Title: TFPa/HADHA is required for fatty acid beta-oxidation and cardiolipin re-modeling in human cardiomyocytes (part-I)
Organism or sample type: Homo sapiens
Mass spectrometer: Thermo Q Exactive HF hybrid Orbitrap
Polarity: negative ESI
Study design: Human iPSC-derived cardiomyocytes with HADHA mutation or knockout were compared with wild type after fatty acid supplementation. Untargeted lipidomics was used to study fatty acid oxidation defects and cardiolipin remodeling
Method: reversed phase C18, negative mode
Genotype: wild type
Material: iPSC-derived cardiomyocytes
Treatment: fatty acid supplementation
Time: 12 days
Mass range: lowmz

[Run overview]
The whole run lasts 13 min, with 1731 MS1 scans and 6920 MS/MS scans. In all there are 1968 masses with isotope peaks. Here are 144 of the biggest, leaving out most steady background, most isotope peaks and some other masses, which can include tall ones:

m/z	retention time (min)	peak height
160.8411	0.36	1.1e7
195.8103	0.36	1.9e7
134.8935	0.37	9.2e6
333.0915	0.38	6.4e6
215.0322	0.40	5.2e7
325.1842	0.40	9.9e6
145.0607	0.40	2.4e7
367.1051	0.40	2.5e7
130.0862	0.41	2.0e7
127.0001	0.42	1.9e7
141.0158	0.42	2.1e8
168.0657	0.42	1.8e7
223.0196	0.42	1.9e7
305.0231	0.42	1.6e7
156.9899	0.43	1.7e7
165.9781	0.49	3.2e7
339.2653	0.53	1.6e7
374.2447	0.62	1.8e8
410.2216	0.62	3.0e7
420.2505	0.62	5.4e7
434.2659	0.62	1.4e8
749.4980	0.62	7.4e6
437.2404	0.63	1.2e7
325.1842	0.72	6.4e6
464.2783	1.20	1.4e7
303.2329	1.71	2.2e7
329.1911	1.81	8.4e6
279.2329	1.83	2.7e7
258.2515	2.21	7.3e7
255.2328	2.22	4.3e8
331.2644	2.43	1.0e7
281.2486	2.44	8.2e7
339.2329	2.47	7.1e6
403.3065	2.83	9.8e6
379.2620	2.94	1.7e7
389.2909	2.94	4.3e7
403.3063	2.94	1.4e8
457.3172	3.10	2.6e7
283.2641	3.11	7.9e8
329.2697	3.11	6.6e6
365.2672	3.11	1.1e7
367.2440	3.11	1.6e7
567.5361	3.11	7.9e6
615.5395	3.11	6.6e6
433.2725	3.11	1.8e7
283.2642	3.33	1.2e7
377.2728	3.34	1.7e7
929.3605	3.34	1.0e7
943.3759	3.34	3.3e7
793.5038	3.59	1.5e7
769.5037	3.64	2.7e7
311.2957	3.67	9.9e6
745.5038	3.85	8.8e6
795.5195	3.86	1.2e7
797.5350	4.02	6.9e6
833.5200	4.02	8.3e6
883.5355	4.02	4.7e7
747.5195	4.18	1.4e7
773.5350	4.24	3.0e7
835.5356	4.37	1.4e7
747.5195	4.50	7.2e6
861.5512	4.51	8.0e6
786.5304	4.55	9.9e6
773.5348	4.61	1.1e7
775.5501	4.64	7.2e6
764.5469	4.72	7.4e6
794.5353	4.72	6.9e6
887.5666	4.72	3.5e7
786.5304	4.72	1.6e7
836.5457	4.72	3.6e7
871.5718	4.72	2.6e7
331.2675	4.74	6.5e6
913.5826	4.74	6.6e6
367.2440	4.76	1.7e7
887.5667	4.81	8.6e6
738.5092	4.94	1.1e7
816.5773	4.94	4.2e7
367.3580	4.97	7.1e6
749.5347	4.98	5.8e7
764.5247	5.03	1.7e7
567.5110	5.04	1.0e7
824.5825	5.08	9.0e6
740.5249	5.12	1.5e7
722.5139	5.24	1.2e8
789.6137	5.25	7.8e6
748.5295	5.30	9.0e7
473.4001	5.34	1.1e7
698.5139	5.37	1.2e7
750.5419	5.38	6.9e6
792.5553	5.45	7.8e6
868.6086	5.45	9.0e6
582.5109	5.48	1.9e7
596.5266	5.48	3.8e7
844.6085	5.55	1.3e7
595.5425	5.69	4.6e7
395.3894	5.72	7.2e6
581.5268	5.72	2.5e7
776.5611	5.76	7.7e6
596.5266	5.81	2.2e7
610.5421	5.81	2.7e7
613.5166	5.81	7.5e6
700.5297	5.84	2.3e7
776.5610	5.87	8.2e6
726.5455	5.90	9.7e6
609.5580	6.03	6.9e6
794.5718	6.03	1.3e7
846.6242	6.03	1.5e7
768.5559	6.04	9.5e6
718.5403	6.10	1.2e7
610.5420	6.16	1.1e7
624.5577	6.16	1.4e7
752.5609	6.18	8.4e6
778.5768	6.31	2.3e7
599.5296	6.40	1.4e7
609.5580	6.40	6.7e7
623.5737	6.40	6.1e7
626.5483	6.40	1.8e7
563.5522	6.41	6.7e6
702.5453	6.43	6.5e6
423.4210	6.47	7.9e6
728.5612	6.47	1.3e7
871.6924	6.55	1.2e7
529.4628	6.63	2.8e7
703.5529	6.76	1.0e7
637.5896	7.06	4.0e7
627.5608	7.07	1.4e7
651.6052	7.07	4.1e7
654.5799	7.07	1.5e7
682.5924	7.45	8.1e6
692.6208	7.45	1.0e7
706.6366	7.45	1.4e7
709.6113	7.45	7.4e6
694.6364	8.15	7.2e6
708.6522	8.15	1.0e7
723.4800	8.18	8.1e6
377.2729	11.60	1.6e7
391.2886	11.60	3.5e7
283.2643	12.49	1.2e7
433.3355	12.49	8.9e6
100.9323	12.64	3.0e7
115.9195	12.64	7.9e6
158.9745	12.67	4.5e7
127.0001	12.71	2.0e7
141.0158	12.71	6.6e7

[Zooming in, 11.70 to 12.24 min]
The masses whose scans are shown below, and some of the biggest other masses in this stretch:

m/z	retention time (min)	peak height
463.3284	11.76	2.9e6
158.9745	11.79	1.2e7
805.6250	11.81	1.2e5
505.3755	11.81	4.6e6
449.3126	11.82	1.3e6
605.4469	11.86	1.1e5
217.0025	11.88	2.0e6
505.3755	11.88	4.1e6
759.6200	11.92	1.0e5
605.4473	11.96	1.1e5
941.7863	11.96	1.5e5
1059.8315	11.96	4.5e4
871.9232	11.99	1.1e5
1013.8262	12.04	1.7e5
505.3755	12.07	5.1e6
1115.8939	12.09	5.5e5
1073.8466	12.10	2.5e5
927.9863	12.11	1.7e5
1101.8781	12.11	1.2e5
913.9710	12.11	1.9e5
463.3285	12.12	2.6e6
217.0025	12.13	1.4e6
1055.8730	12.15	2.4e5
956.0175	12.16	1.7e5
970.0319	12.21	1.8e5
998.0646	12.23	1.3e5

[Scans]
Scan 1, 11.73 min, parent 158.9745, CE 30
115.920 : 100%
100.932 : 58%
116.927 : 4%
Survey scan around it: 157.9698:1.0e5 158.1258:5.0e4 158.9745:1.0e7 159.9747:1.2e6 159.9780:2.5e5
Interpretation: Reads as inorganic or metal-containing ion.

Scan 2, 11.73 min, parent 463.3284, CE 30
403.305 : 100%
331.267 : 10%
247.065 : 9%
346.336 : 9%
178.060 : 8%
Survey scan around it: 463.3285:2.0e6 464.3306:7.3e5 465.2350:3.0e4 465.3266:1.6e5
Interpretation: The ion is C24H47O8-.
Fragment ions: 403.305 = C22H43O6- (C2H4O2 lost)
Possible structures for C22H44O6 [M+CH3COO]- (probability): 22% 2-hexadecoxy-6-(hydroxymethyl)oxane-3,4,5-triol, CCCCCCCCCCCCCCCCOC1OC(CO)C(O)C(O)C1O; 78% not listed

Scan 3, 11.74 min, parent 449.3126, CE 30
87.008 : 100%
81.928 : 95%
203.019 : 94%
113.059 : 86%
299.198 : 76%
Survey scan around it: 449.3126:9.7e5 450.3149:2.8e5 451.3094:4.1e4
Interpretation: Ion formula probably C23H45O8-. A better scan would help confirm this.

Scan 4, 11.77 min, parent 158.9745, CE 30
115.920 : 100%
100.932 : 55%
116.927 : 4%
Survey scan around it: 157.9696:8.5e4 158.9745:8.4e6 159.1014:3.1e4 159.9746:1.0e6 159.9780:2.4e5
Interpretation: Reads as inorganic or metal-containing ion.

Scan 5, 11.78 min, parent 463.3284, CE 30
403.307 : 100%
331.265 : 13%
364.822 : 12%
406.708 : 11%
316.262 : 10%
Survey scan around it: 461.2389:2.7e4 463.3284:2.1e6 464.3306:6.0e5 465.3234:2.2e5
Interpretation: The ion is C24H47O8-.
Fragment ions: 331.265 = C22H35O2-; 403.307 = C22H43O6- (C2H4O2 lost)

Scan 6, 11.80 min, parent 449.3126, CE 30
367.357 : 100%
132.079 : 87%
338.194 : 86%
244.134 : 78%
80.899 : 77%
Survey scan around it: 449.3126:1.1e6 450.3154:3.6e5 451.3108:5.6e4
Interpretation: Ion formula probably C23H45O8-. A better scan would help confirm this. Much of the strong signal is not assigned to this ion.

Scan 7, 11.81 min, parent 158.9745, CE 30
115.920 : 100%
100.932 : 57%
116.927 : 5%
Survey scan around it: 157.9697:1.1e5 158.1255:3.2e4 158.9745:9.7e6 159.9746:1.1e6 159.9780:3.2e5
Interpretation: Reads as inorganic or metal-containing ion.

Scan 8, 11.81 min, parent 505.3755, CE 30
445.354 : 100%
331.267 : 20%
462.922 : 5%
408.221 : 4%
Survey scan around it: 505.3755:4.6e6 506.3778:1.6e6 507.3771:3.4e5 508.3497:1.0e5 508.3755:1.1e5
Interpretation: Ion formula probably C27H53O8-.
Fragment ions: 445.354 = C25H49O6- (C2H4O2 lost)

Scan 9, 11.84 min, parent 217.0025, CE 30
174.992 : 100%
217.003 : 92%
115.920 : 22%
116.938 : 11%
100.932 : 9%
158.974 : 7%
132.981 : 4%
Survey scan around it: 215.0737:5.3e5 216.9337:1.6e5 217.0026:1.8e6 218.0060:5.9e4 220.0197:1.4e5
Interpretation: Reads as inorganic or metal-containing ion.

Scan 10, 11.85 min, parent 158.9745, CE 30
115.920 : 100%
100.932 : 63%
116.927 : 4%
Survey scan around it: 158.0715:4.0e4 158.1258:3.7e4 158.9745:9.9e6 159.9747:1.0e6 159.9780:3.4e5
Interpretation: Reads as inorganic or metal-containing ion.

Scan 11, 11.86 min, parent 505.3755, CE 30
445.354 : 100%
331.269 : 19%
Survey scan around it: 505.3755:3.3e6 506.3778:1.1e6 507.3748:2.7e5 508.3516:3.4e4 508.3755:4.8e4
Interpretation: The ion is C27H53O8-. A better scan would help confirm this.
Fragment ions: 445.354 = C25H49O6- (C2H4O2 lost)

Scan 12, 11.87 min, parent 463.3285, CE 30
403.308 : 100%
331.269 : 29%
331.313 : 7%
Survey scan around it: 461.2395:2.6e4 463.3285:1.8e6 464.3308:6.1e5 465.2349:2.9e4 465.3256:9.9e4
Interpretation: Ion formula probably C24H47O8-.

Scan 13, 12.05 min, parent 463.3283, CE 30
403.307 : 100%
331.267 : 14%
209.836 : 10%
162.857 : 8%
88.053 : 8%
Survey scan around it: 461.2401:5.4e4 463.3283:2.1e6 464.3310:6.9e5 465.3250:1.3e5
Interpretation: The ion is C24H47O8-. Likely class: Fatty Acyls.
Fragment ions: 403.307 = C22H43O6- (C2H4O2 lost)

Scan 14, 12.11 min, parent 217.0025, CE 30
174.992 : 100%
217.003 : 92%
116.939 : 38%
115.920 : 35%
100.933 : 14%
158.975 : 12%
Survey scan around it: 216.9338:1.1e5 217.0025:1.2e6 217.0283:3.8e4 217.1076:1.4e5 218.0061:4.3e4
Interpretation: Reads as inorganic or metal-containing ion.

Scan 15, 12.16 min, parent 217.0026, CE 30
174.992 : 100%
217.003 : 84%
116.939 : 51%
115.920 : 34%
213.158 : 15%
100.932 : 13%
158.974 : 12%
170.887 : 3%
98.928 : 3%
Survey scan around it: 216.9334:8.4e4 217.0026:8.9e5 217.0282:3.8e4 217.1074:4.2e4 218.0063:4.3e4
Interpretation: Reads as inorganic or metal-containing ion.

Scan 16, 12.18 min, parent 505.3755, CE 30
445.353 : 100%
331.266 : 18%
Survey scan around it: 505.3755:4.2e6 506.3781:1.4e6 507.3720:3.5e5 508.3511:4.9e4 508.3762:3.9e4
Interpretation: Ion formula probably C27H53O8-.
Fragment ions: 445.353 = C25H49O6- (C2H4O2 lost)

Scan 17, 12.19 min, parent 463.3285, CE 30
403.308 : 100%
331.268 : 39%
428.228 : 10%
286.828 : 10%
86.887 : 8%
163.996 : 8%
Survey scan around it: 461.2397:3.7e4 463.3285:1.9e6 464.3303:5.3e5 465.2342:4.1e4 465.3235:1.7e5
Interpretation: Ion formula probably C24H47O8-.

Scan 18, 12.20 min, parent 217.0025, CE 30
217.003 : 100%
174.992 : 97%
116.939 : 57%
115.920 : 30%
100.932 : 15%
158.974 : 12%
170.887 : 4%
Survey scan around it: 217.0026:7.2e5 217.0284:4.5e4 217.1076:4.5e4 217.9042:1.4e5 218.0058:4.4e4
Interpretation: Reads as inorganic or metal-containing ion.

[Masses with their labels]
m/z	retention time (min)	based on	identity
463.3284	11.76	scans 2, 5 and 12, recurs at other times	C24H47O8- (perhaps background, or a peak's tail)
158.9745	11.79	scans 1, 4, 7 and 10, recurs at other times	probably an inorganic or metal-containing ion (perhaps background, or a peak's tail)
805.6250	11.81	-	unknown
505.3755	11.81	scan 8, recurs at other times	tentatively C27H53O8- (perhaps background, or a peak's tail)
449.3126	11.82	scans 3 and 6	tentatively C23H45O8-
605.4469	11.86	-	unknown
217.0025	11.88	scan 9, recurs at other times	probably an inorganic or metal-containing ion (perhaps background, or a peak's tail)
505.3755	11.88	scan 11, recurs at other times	probably C27H53O8- (perhaps background, or a peak's tail)
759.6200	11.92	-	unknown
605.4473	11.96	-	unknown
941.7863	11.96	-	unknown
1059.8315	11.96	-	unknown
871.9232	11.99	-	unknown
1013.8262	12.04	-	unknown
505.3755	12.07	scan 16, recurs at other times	tentatively C27H53O8- (perhaps background, or a peak's tail)
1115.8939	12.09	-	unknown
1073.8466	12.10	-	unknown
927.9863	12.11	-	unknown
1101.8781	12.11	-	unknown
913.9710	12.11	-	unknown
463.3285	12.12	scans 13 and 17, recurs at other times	C24H47O8- (perhaps background, or a peak's tail)
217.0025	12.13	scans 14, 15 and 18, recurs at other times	probably an inorganic or metal-containing ion (perhaps background, or a peak's tail)
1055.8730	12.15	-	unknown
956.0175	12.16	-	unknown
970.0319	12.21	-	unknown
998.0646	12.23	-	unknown